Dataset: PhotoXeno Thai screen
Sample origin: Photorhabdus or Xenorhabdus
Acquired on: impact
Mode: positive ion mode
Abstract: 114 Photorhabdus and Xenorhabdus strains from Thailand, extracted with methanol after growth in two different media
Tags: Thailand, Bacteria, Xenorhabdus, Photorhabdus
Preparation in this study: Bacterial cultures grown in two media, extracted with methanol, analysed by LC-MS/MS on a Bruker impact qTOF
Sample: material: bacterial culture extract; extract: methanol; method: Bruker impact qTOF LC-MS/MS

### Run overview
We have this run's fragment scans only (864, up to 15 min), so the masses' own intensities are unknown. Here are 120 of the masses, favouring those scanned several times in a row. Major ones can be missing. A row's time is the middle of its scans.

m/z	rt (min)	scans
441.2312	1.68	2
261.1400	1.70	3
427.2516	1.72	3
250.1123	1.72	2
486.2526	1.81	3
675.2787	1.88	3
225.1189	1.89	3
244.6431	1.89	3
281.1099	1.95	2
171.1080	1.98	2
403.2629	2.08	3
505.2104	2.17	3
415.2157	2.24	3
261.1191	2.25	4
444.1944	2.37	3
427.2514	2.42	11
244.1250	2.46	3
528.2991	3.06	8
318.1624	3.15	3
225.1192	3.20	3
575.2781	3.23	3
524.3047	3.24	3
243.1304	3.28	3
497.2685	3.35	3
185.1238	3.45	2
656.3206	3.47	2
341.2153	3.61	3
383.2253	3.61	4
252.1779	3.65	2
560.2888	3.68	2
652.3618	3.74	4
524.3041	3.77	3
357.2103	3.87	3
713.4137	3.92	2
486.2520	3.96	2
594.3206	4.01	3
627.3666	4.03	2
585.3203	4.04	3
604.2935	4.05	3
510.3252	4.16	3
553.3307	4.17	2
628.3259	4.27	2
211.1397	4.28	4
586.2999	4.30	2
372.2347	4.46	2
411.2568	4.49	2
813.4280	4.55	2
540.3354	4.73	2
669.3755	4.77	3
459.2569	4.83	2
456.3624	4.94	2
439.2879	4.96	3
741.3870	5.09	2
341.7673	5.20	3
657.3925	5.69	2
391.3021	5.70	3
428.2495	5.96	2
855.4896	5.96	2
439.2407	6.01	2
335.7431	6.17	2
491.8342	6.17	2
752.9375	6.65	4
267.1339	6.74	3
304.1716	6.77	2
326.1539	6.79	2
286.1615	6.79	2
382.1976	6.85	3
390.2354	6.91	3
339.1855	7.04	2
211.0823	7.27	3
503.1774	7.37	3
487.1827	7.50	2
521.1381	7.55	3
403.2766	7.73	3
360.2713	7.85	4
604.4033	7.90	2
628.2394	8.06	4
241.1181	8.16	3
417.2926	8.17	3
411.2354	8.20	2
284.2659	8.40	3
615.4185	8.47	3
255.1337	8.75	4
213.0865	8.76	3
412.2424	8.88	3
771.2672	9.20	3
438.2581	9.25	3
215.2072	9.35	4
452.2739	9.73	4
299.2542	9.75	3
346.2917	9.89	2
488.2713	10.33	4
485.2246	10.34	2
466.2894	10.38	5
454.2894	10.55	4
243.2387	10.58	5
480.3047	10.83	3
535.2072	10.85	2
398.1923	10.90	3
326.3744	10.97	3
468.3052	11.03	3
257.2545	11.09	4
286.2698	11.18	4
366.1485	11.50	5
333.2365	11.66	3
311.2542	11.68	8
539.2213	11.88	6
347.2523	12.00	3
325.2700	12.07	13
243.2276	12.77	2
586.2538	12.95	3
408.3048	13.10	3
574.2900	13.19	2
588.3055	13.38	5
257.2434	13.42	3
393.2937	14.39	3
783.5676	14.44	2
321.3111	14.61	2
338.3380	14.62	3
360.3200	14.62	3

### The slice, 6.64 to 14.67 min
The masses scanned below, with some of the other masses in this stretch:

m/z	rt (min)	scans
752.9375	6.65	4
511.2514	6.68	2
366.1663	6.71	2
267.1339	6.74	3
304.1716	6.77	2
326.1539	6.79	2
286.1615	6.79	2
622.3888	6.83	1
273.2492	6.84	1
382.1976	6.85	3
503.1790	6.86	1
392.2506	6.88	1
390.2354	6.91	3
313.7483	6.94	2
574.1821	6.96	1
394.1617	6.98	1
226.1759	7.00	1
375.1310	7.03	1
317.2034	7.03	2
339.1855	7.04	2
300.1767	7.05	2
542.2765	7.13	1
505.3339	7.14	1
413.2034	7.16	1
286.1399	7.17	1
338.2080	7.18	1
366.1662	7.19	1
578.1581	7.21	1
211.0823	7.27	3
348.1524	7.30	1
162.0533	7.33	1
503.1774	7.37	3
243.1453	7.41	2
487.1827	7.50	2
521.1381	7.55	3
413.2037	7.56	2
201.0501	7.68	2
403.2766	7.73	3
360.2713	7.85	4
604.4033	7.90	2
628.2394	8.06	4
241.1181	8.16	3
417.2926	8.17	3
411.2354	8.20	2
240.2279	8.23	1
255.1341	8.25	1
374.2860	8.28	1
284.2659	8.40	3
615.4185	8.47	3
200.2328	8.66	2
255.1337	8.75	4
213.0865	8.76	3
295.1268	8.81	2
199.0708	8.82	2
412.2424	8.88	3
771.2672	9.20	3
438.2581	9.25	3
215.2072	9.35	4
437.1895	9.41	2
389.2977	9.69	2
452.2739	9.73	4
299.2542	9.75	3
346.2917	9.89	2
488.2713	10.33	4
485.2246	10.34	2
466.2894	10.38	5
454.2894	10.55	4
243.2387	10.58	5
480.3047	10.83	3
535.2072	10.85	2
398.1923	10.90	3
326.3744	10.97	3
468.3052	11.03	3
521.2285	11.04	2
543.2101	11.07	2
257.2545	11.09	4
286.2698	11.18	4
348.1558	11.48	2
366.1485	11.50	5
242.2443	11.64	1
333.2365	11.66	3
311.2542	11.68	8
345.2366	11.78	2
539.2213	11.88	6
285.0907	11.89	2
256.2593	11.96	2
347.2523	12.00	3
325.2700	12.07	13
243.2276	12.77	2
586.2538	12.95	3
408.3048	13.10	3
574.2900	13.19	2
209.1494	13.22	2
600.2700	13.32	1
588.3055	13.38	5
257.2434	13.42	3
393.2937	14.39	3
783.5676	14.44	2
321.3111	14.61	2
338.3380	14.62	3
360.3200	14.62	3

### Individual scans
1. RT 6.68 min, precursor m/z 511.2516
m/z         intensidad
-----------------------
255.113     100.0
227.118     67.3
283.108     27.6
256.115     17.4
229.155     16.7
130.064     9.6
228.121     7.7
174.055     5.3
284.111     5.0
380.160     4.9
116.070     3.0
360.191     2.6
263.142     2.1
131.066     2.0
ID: Likely formula C27H34N4O6 ([M+H]+, ion C27H35N4O6+). Estimated probability 0.96.
Peak formulas, by exact mass: m/z 283.108 C16H15N2O3+; m/z 227.118 C14H15N2O+; m/z 174.055 C10H8NO2+; m/z 130.064 C9H8N+

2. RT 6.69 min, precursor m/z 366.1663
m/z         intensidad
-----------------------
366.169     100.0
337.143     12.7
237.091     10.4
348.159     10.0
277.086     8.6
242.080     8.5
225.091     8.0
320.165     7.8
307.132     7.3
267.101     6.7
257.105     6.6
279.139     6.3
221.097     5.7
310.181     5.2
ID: Best ion formula, uncertain: C22H24NO4+. A better scan would help confirm this. Estimated probability 0.72.
Peak formulas, by exact mass: m/z 366.169 C22H24NO4+ (precursor); m/z 348.159 C22H22NO3+ (loss of H2O); m/z 337.143 C21H21O4+ (loss of CH3N); m/z 320.165 C21H22NO2+ (loss of CH2O2); m/z 310.181 C20H24NO2+ (loss of C2O2); m/z 307.132 C20H19O3+ (loss of C2H5NO); m/z 279.139 C19H19O2+ (loss of C3H5NO2); m/z 277.086 C18H13O3+ (loss of C4H11NO); m/z 267.101 C17H15O3+ (loss of C5H9NO); m/z 242.080 C14H12NO3+ (loss of C8H12O); m/z 237.091 C16H13O2+ (loss of C6H11NO2); m/z 225.091 C15H13O2+ (loss of C7H11NO2); m/z 221.097 C16H13O+ (loss of C6H11NO3)

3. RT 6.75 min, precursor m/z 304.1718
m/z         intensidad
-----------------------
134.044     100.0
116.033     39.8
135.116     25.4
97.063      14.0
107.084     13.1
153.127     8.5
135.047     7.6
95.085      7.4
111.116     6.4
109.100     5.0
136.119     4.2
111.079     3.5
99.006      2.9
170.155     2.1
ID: Likely formula C14H25NO6 ([M+H]+, ion C14H26NO6+). Estimated probability 0.99. Class: Carboxylic acids and derivatives.
Peak formulas, by exact mass: m/z 153.127 C10H17O+ (loss of C4H9NO5); m/z 135.116 C10H15+ (loss of C4H11NO6); m/z 134.044 C4H8NO4+ (loss of C10H18O2); m/z 116.033 C4H6NO3+ (loss of C10H20O3); m/z 111.116 C8H15+ (loss of C6H11NO6); m/z 109.100 C8H13+ (loss of C6H13NO6); m/z 107.084 C8H11+ (loss of C6H15NO6); m/z 97.063 C6H9O+; m/z 95.085 C7H11+
Candidates for C14H25NO6 [M+H]+, with the chance of each: 15% 3-hydroxydecanoyl aspartic acid, CCCCCCCC(O)CC(=O)NC(CC(=O)O)C(=O)O (in silico); 85% something else

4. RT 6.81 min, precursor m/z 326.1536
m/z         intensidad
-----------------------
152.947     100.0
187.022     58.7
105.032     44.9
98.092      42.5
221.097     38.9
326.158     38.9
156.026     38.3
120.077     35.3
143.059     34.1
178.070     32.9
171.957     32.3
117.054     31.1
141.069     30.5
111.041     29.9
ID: Comes out with scan 3, and together they fit one molecule, C14H25NO6, as [M+H]+ there and [M+Na]+ here. The ion is then C14H25NNaO6+.

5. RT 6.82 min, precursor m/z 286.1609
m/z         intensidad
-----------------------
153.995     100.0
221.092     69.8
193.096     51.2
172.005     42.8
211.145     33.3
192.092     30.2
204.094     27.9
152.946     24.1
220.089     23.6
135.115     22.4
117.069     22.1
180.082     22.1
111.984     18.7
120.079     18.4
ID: Best ion formula, uncertain: C14H24NO5+. A better scan would help confirm this. Some main peaks are unassigned, so the spectrum may be mixed.

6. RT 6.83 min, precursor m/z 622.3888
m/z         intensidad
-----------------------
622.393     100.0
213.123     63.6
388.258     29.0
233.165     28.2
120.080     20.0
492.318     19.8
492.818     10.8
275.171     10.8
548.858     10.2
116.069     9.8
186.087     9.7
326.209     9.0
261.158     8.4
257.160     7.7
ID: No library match. No confident formula. Small ions: 116.069 C5H10NO2+.

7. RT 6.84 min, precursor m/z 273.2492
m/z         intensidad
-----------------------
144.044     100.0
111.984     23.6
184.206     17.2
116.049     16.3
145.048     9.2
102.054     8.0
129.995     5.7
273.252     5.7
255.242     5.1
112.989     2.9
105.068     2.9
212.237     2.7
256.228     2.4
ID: Best ion formula, uncertain: C15H33N2O2+. A better scan would help confirm this.

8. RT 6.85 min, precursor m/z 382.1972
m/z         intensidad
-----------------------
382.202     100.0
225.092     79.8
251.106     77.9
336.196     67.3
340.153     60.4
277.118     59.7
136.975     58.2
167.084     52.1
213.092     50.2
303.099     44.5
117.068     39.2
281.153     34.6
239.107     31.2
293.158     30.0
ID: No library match. No confident formula. Precursor loses C3H6 to 340.153.

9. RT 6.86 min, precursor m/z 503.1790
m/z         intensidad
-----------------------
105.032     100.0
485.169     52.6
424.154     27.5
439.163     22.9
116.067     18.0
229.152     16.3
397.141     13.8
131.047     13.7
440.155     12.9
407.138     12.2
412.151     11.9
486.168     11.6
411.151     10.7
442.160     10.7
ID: Likely formula C28H26N2O7 ([M+H]+, ion C28H27N2O7+). A better scan would help confirm this. Estimated probability 0.71.
Peak formulas, by exact mass: m/z 485.169 C28H25N2O6+ (loss of H2O); m/z 442.160 C27H24NO5+ (loss of CH3NO2); m/z 439.163 C27H23N2O4+ (loss of CH2O2 + H2O); m/z 424.154 C27H22NO4+ (loss of CH5NO3); m/z 412.151 C26H22NO4+ (loss of C2H5NO3); m/z 411.151 C22H23N2O6+ (loss of C6H4O); m/z 407.138 C26H19N2O3+; m/z 131.047 C9H7O+; m/z 105.032 C7H5O+

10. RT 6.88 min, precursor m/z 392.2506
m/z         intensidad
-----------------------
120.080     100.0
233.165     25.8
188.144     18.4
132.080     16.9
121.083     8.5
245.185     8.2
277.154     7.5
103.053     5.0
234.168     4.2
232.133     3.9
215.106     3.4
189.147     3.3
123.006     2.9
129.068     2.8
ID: [M+H]+ of C21H33N3O4; a weak lead is Phe-Leu-Ile, CCC(C)C(NC(=O)C(CC(C)C)NC(=O)C(N)Cc1ccccc1)C(=O)O or something close to it. Estimated probability 0.51. Class: Polypeptides.
Peak formulas, by exact mass: m/z 245.185 C12H25N2O3+ (loss of C9H9NO); m/z 233.165 C14H21N2O+ (loss of C7H13NO3); m/z 188.144 C13H18N+; m/z 132.080 C9H10N+; m/z 103.053 C8H7+
Candidates for C21H33N3O4 [M+H]+, with the chance of each: 6% Phe-Leu-Ile, CCC(C)C(NC(=O)C(CC(C)C)NC(=O)C(N)Cc1ccccc1)C(=O)O; 4% Phe-Leu-Leu, CC(C)CC(NC(=O)C(CC(C)C)NC(=O)C(N)Cc1ccccc1)C(=O)O; 4% Phe-Ile-Ile, CCC(C)C(NC(=O)C(NC(=O)C(N)Cc1ccccc1)C(C)CC)C(=O)O; 86% something else

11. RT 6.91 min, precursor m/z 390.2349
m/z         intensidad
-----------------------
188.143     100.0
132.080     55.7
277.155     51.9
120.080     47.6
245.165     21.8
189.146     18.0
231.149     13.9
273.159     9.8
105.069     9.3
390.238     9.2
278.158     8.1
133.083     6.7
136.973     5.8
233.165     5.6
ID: Best ion formula, uncertain: C21H32N3O4+. Estimated probability 0.78.
Peak formulas, by exact mass: m/z 390.238 C21H32N3O4+ (precursor); m/z 273.159 C16H21N2O2+ (loss of C5H11NO2); m/z 245.165 C15H21N2O+ (loss of C6H11NO3); m/z 233.165 C14H21N2O+ (loss of C7H11NO3); m/z 231.149 C14H19N2O+ (loss of C7H13NO3); m/z 188.143 C13H18N+; m/z 132.080 C9H10N+; m/z 105.069 C8H9+

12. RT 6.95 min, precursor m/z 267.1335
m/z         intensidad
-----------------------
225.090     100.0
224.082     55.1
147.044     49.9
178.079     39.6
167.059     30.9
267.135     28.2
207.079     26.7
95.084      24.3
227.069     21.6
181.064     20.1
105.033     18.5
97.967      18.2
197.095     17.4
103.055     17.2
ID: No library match. Tentative formulas, best first: C18H19O2+, score 0.20.

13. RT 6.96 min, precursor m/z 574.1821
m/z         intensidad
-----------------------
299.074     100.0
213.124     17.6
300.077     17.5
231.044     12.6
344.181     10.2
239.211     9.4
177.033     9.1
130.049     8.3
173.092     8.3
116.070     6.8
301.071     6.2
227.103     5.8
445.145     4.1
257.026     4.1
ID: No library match. No confident formula. Small ions: 116.070 C5H10NO2+.

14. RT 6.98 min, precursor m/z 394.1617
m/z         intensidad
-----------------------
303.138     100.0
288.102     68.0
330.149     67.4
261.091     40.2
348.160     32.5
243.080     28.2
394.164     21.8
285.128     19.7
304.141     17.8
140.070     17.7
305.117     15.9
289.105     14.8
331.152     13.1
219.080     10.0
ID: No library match. Tentative formulas, best first: C23H24NO5+, score 0.73. Assuming C23H24NO5+: fragments: 348.160 C22H22NO3+, 330.149 C22H20NO2+, 305.117 C20H17O3+, 303.138 C21H19O2+, 288.102 C19H14NO2+, 285.128 C21H17O+, 261.091 C18H13O2+, 243.080 C18H11O+, 219.080 C16H11O+, 140.070 C7H10NO2+. Precursor loses CH2O2 to 348.160, CH2O2 + H2O to 330.149.

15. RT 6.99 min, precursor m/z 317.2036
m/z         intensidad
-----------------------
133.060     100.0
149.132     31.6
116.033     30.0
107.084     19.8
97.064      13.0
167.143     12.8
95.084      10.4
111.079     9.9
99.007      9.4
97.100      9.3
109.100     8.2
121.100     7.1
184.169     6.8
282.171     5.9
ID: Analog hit: FA 11:1 amide of asparagine | [M+H]+ | delta +18.0106 | +H2O. Ion formula C15H29N2O5+. Treat the relationship as a lead only.
Peak formulas, by exact mass: m/z 282.171 C15H24NO4+ (loss of H2O + NH3); m/z 184.169 C11H22NO+ (loss of C4H7NO4); m/z 167.143 C11H19O+ (loss of C4H10N2O4); m/z 149.132 C11H17+ (loss of C4H12N2O5); m/z 133.060 C4H9N2O3+ (loss of C11H20O2); m/z 121.100 C9H13+ (loss of C6H16N2O5); m/z 116.033 C4H6NO3+; m/z 111.079 C7H11O+; m/z 107.084 C8H11+; m/z 99.007 C4H3O3+; m/z 97.064 C6H9O+; m/z 95.084 C7H11+

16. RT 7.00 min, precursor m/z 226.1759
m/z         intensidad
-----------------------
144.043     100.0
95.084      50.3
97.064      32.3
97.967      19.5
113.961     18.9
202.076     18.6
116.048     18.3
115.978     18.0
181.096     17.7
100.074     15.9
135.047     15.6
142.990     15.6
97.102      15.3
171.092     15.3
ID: Best ion formula, uncertain: C13H24NO2+. The call may need more than this one scan. Some main peaks are unassigned, so the spectrum may be mixed.

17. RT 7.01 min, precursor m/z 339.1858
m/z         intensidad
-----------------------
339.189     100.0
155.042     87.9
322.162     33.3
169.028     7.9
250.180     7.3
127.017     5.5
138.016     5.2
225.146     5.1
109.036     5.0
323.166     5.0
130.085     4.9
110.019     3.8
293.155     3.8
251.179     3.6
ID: Likely formula C15H28N2O5 ([M+Na]+, ion C15H28N2NaO5+). Estimated probability 0.93.
Peak formulas, by exact mass: m/z 339.189 C15H28N2NaO5+ (precursor); m/z 322.162 C15H25NNaO5+ (loss of NH3); m/z 250.180 C15H24NO2+; m/z 138.016 C4H5NNaO3+; m/z 130.085 C6H12NO2+; m/z 110.019 C3H5NNaO2+; m/z 109.036 C3H6N2NaO+
Candidates for C15H28N2O5 [M+Na]+, with the chance of each: 19% 3-hydroxyundecanoyl asparagine, CCCCCCCCC(O)CC(=O)NC(CC(N)=O)C(=O)O (in silico); 81% something else

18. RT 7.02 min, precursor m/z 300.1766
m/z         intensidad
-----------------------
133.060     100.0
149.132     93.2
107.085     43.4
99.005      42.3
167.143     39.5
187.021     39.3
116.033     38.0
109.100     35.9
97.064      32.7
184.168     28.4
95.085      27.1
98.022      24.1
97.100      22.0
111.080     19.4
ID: Best ion formula, uncertain: C15H26NO5+. A better scan would help confirm this. Estimated probability 0.74.
Peak formulas, by exact mass: m/z 184.168 C11H22NO+ (loss of C4H4O4); m/z 167.143 C11H19O+ (loss of C4H7NO4); m/z 149.132 C11H17+ (loss of C4H9NO5); m/z 116.033 C4H6NO3+ (loss of C11H20O2); m/z 111.080 C7H11O+ (loss of C8H15NO4); m/z 109.100 C8H13+ (loss of C7H13NO5); m/z 107.085 C8H11+ (loss of C7H15NO5); m/z 99.005 C4H3O3+; m/z 98.022 C4H4NO2+; m/z 97.100 C7H13+; m/z 97.064 C6H9O+; m/z 95.085 C7H11+

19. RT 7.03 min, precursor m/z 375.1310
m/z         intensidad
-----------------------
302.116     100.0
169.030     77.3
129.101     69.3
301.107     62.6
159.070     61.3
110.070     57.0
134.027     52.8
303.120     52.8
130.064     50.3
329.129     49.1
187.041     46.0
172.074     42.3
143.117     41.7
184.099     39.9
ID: Best ion formula, uncertain: C22H19N2O4+. Estimated probability 0.51.
Peak formulas, by exact mass: m/z 329.129 C21H17N2O2+ (loss of CH2O2); m/z 302.116 C20H16NO2+ (loss of C2H3NO2); m/z 172.074 C11H10NO+; m/z 130.064 C9H8N+
Candidates for C22H18N2O4 [M+H]+, with the chance of each: 31% Cc1ccc2c(=O)c(C3NC(C(=O)O)Cc4c3[nH]c3ccccc43)coc2c1; 69% something else

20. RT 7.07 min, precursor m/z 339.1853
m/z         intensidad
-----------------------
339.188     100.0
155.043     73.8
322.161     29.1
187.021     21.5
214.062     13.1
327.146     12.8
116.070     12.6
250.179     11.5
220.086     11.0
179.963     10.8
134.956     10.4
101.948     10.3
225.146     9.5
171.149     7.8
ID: Likely formula C15H28N2O5 ([M+Na]+, ion C15H28N2NaO5+). Estimated probability 0.75.
Peak formulas, by exact mass: m/z 339.188 C15H28N2NaO5+ (precursor); m/z 322.161 C15H25NNaO5+ (loss of NH3); m/z 250.179 C15H24NO2+; m/z 171.149 C9H19N2O+ (loss of C6H9NaO4); m/z 116.070 C5H10NO2+
Candidates for C15H28N2O5 [M+Na]+, with the chance of each: 11% 3-hydroxyundecanoyl asparagine, CCCCCCCCC(O)CC(=O)NC(CC(N)=O)C(=O)O (in silico); 8% 4-amino-2-(decoxycarbonylamino)-4-oxobutanoic acid, CCCCCCCCCCOC(=O)NC(CC(N)=O)C(=O)O; 81% something else

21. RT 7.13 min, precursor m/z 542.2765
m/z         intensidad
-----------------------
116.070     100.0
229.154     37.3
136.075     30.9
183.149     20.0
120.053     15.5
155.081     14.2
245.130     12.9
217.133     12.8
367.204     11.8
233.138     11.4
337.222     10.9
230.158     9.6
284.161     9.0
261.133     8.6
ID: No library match. No confident formula. Small ions: 116.070 C5H10NO2+.

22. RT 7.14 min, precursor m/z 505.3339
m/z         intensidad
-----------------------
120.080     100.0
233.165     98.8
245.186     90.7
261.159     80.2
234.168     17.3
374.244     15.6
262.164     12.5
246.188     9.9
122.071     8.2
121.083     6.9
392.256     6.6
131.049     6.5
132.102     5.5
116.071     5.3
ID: Likely formula C27H44N4O5 ([M+H]+, ion C27H45N4O5+). Estimated probability 0.96.
Peak formulas, by exact mass: m/z 233.165 C14H21N2O+; m/z 132.102 C6H14NO2+; m/z 131.049 C9H7O+; m/z 122.071 C6H8N3+; m/z 116.071 C5H10NO2+

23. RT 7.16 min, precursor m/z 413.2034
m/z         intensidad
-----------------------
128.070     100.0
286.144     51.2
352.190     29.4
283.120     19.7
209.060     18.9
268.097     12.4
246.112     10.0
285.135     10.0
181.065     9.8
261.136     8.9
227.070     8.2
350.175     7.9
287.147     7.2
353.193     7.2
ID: Best ion formula, uncertain: C23H29N2O5+. Estimated probability 0.81.
Peak formulas, by exact mass: m/z 352.190 C22H26NO3+ (loss of CH3NO2); m/z 350.175 C22H24NO3+ (loss of CH5NO2); m/z 286.144 C17H20NO3+ (loss of C6H9NO2); m/z 285.135 C20H17N2+; m/z 283.120 C20H15N2+; m/z 268.097 C16H14NO3+ (loss of C7H15NO2); m/z 261.136 C18H17N2+ (loss of C5H12O5); m/z 246.112 C14H16NO3+ (loss of C9H13NO2); m/z 227.070 C14H11O3+ (loss of C9H18N2O2); m/z 209.060 C14H9O2+; m/z 181.065 C13H9O+; m/z 128.070 C6H10NO2+

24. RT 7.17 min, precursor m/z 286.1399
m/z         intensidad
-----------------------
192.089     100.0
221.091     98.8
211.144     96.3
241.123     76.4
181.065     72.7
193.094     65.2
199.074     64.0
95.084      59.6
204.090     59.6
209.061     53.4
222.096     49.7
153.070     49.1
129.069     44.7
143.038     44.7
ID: Best ion formula, uncertain: C17H20NO3+. A better scan would help confirm this.

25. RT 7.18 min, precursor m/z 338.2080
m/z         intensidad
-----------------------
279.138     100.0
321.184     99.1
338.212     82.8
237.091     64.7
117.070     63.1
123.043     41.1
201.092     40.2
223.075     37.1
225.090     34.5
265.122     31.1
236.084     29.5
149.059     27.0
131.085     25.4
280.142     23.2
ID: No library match. Tentative formulas, best first: C22H28NO2+, score 0.85; C14H32N3O4S+, score 0.15. The first would be C22H27NO2 as [M+H]+. Assuming C22H28NO2+: fragment formulas: 321.184 C22H25O2+, 279.138 C19H19O2+, 265.122 C18H17O2+, 237.091 C16H13O2+, 225.090 C15H13O2+, 223.075 C15H11O2+, 201.092 C13H13O2+, 149.059 C9H9O2+, 131.085 C10H11+, 123.043 C7H7O2+, 117.070 C9H9+. Precursor loses NH3 to 321.184, C3H9N to 279.138.

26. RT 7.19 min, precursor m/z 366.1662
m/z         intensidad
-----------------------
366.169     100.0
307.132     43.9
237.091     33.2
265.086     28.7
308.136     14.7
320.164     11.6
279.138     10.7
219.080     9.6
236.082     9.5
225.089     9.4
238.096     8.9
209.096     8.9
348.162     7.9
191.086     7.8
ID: Best ion formula, uncertain: C22H24NO4+. Estimated probability 0.81.
Peak formulas, by exact mass: m/z 366.169 C22H24NO4+ (precursor); m/z 348.162 C22H22NO3+ (loss of H2O); m/z 320.164 C21H22NO2+ (loss of CH2O2); m/z 307.132 C20H19O3+ (loss of C2H5NO); m/z 279.138 C19H19O2+ (loss of C3H5NO2); m/z 265.086 C17H13O3+ (loss of C5H11NO); m/z 237.091 C16H13O2+ (loss of C6H11NO2); m/z 225.089 C15H13O2+ (loss of C7H11NO2); m/z 219.080 C16H11O+ (loss of C6H13NO3); m/z 209.096 C15H13O+ (loss of C7H11NO3); m/z 191.086 C15H11+ (loss of C7H13NO4)

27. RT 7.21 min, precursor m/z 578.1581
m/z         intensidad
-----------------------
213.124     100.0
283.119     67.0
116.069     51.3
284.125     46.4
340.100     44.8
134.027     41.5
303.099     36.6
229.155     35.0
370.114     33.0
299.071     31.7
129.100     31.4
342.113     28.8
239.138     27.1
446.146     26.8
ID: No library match. No confident formula. Small ions: 116.069 C5H10NO2+.

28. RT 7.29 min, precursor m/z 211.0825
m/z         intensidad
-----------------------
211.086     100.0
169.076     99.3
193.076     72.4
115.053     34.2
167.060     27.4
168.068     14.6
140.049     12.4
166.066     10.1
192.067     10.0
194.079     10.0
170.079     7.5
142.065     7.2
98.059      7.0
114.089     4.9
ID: Best structure, with high confidence: 1-acetyl beta carboline, CC(=O)c1nccc2c1[nH]c1ccccc12 (C13H10N2O, [M+H]+). Estimated probability 0.93. Class: Harmala alkaloids.
Peak formulas, by exact mass: m/z 211.086 C13H11N2O+ (precursor); m/z 193.076 C13H9N2+ (loss of H2O); m/z 169.076 C11H9N2+ (loss of C2H2O); m/z 167.060 C11H7N2+ (loss of C2H4O); m/z 166.066 C12H8N+ (loss of CH3NO); m/z 142.065 C10H8N+ (loss of C3H3NO); m/z 140.049 C10H6N+ (loss of C3H5NO); m/z 115.053 C9H7+ (loss of C4H4N2O)
Candidates for C13H10N2O [M+H]+, with the chance of each: 93% 1-acetyl beta carboline, CC(=O)c1nccc2c1[nH]c1ccccc12; 7% something else

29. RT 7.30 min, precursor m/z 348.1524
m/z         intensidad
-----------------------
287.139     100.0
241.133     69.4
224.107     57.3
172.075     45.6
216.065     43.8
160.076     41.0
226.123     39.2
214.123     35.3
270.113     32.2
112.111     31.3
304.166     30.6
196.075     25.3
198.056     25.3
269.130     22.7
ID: Reads as calcium adduct ion (CaC11H29N2O6Na+). Estimated probability 0.59.

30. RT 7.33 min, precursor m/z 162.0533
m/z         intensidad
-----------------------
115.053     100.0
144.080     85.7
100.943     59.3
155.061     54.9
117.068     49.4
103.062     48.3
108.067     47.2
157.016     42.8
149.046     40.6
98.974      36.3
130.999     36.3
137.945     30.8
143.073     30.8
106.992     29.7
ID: Best ion formula, uncertain: C9H8NO2+. A better scan would help confirm this. Some main peaks are unassigned, so the spectrum may be mixed.

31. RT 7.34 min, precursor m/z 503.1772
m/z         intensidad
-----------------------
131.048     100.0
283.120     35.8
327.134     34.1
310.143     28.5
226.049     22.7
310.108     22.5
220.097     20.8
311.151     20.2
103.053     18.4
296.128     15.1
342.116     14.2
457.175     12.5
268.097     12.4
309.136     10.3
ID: Likely formula C28H26N2O7 ([M+H]+, ion C28H27N2O7+). Estimated probability 0.89.
Peak formulas, by exact mass: m/z 457.175 C27H25N2O5+ (loss of CH2O2); m/z 310.143 C19H20NO3+ (loss of C9H7NO4); m/z 310.108 C18H16NO4+ (loss of C10H11NO3); m/z 309.136 C22H17N2+ (loss of C6H10O7); m/z 296.128 C18H18NO3+; m/z 283.120 C20H15N2+; m/z 268.097 C16H14NO3+; m/z 226.049 C13H8NO3+; m/z 220.097 C12H14NO3+; m/z 131.048 C9H7O+; m/z 103.053 C8H7+

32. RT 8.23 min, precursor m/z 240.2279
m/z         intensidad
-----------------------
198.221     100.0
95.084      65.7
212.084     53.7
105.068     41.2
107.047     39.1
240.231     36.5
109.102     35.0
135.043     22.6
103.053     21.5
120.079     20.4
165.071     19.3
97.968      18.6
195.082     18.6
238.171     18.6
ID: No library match. No confident formula.

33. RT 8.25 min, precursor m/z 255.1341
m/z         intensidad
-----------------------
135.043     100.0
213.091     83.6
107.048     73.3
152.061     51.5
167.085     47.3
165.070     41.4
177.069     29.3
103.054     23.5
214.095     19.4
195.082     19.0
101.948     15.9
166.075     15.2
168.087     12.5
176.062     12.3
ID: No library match. Tentative formulas, best first: C17H19O2+, score 0.41.

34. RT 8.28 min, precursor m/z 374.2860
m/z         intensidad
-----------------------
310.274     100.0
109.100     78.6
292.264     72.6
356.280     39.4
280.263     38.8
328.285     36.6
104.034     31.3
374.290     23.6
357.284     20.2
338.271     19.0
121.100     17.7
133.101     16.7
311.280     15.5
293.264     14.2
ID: Likely formula C20H39NO5 ([M+H]+, ion C20H40NO5+). Estimated probability 0.96. Class: Fatty Acyls.
Peak formulas, by exact mass: m/z 374.290 C20H40NO5+ (precursor); m/z 356.280 C20H38NO4+ (loss of H2O); m/z 338.271 C20H36NO3+ (loss of 2 H2O); m/z 328.285 C19H38NO3+ (loss of CH2O2); m/z 310.274 C19H36NO2+ (loss of CH2O2 + H2O); m/z 292.264 C19H34NO+; m/z 280.263 C18H34NO+ (loss of C2H6O4); m/z 133.101 C10H13+; m/z 121.100 C9H13+; m/z 109.100 C8H13+; m/z 104.034 C3H6NO3+

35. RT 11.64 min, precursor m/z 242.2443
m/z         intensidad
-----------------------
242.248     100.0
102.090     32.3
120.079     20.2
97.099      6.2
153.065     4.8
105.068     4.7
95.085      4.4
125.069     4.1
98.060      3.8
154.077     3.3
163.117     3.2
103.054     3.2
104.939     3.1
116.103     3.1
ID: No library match. Tentative formulas, best first: C15H32NO+, score 0.27. Small ions: 97.099 C7H13+.

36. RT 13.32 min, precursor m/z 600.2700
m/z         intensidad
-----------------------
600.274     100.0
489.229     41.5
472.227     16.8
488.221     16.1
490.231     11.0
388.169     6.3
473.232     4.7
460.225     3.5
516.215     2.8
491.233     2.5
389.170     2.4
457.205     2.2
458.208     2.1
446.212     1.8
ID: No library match. Tentative formulas, best first: C39H38NO5+, score 0.22.

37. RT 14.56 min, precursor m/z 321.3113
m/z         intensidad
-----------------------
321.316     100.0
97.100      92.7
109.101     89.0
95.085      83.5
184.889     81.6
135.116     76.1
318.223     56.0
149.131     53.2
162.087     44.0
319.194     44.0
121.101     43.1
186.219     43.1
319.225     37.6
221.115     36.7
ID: Best ion formula, uncertain: C22H41O+. This ion alone may not settle the call. Some main peaks are unassigned, so the spectrum may be mixed.

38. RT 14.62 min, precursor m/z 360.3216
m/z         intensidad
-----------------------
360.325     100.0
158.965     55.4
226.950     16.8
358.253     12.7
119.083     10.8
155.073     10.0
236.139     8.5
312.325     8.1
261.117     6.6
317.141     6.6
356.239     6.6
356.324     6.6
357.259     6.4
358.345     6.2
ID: Composition C22H43NNaO+; not identified further. This ion alone may not settle the call.

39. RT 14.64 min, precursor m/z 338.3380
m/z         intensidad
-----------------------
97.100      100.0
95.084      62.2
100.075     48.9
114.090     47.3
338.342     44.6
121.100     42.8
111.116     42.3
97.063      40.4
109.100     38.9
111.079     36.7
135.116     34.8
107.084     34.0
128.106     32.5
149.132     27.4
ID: A weak lead: FA 22:1 amide, C22H43NO, [M+H]+. Estimated probability 0.51.
Peak formulas, by exact mass: m/z 338.342 C22H44NO+ (precursor); m/z 149.132 C11H17+; m/z 135.116 C10H15+; m/z 128.106 C7H14NO+; m/z 121.100 C9H13+; m/z 114.090 C6H12NO+; m/z 111.116 C8H15+; m/z 111.079 C7H11O+; m/z 109.100 C8H13+; m/z 107.084 C8H11+; m/z 100.075 C5H10NO+; m/z 97.100 C7H13+; m/z 97.063 C6H9O+; m/z 95.084 C7H11+

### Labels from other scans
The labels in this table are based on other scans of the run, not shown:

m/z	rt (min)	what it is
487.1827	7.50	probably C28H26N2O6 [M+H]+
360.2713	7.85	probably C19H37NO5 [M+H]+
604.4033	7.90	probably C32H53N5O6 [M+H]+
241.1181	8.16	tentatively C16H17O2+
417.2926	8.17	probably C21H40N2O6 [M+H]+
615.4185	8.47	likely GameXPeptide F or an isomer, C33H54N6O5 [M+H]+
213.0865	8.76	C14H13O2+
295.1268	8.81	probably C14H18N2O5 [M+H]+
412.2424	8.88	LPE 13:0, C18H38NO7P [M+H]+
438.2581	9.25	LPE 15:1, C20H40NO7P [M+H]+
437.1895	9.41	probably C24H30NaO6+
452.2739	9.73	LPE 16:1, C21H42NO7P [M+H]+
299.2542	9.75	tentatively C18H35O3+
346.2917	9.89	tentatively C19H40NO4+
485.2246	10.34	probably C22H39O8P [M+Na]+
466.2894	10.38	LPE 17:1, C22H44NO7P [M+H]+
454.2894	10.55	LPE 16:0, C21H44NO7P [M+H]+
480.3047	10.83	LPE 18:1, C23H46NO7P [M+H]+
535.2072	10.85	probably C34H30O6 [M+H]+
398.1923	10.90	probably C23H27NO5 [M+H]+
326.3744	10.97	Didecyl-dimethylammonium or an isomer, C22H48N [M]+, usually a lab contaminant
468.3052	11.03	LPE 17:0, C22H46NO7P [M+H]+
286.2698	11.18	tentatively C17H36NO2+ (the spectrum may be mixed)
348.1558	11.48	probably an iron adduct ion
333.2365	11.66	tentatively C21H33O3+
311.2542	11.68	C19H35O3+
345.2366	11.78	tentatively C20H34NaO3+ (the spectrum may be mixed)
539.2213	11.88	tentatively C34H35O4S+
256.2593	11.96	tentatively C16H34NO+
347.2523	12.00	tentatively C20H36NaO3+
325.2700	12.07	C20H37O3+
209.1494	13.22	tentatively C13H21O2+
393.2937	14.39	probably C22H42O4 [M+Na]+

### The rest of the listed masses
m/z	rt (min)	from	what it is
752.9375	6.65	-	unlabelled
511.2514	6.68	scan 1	probably C27H34N4O6 [M+H]+
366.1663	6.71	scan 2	tentatively C22H24NO4+
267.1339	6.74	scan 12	unlabelled
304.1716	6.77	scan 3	probably C14H25NO6 [M+H]+
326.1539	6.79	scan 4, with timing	probably [M+Na]+ of the molecule that gives 304.1716 (C14H25NO6)
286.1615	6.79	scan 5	tentatively C14H24NO5+ (the spectrum may be mixed)
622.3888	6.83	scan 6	unlabelled
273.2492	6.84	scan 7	tentatively C15H33N2O2+
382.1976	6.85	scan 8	unlabelled
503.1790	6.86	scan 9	probably C28H26N2O7 [M+H]+
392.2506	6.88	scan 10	tentatively Phe-Leu-Ile or an isomer, C21H33N3O4 [M+H]+
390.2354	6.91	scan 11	tentatively C21H32N3O4+
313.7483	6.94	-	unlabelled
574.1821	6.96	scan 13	unlabelled
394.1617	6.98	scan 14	unlabelled
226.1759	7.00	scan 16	tentatively C13H24NO2+ (the spectrum may be mixed)
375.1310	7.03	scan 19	tentatively C22H19N2O4+
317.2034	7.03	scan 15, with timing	probably [M+H]+ of the molecule that gives 339.1855 (C15H28N2O5)
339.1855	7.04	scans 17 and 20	probably C15H28N2O5 [M+Na]+
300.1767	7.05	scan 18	tentatively C15H26NO5+
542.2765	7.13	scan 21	unlabelled
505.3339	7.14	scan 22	probably C27H44N4O5 [M+H]+
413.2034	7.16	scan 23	tentatively C23H29N2O5+
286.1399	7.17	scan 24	tentatively C17H20NO3+
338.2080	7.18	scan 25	unlabelled
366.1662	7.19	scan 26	tentatively C22H24NO4+
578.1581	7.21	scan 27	unlabelled
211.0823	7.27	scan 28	1-acetyl beta carboline, C13H10N2O [M+H]+
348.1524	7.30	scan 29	probably a calcium adduct ion
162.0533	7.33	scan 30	tentatively C9H8NO2+ (the spectrum may be mixed)
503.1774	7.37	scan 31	probably C28H26N2O7 [M+H]+
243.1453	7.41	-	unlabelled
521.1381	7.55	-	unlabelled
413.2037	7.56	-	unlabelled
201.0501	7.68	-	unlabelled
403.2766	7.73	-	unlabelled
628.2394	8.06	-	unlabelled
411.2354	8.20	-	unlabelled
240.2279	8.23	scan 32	unlabelled
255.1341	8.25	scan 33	unlabelled
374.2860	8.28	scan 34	probably C20H39NO5 [M+H]+
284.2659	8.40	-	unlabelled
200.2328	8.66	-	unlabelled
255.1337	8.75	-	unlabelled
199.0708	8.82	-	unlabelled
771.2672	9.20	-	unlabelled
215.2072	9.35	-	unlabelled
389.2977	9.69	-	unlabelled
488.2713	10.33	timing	probably [M+Na]+ of the molecule that gives 466.2894 (LPE 17:1)
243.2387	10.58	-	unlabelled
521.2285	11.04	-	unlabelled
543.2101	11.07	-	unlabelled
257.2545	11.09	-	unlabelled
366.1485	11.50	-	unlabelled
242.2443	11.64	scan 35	unlabelled
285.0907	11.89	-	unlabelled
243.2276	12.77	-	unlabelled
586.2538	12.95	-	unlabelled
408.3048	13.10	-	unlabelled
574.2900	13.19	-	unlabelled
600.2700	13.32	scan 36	unlabelled
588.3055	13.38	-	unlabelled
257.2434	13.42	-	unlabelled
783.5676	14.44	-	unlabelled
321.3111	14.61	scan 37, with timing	probably [M+H-NH3]+ of the molecule that gives 338.3380 (tentatively FA 22:1 amide), usually a lab contaminant
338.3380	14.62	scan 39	tentatively FA 22:1 amide, C22H43NO [M+H]+, usually a lab contaminant
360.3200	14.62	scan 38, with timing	probably [M+Na]+ of the molecule that gives 338.3380 (tentatively FA 22:1 amide), usually a lab contaminant

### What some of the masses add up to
- At 6.77 min, 2 masses probably come from one molecule, C14H25NO6: 304.1716 [M+H]+ and 326.1539 [M+Na]+.
- At 7.04 min, 2 masses probably come from one molecule, C15H28N2O5: 339.1855 [M+Na]+ and 317.2034 [M+H]+.
- At 10.38 min, 2 masses probably come from one molecule, LPE 17:1 (C22H44NO7P): 466.2894 [M+H]+ and 488.2713 [M+Na]+.
- At 14.62 min, 3 masses probably come from one molecule, tentatively FA 22:1 amide (C22H43NO), usually a lab contaminant: 338.3380 [M+H]+, 360.3200 [M+Na]+ and 321.3111 [M+H-NH3]+.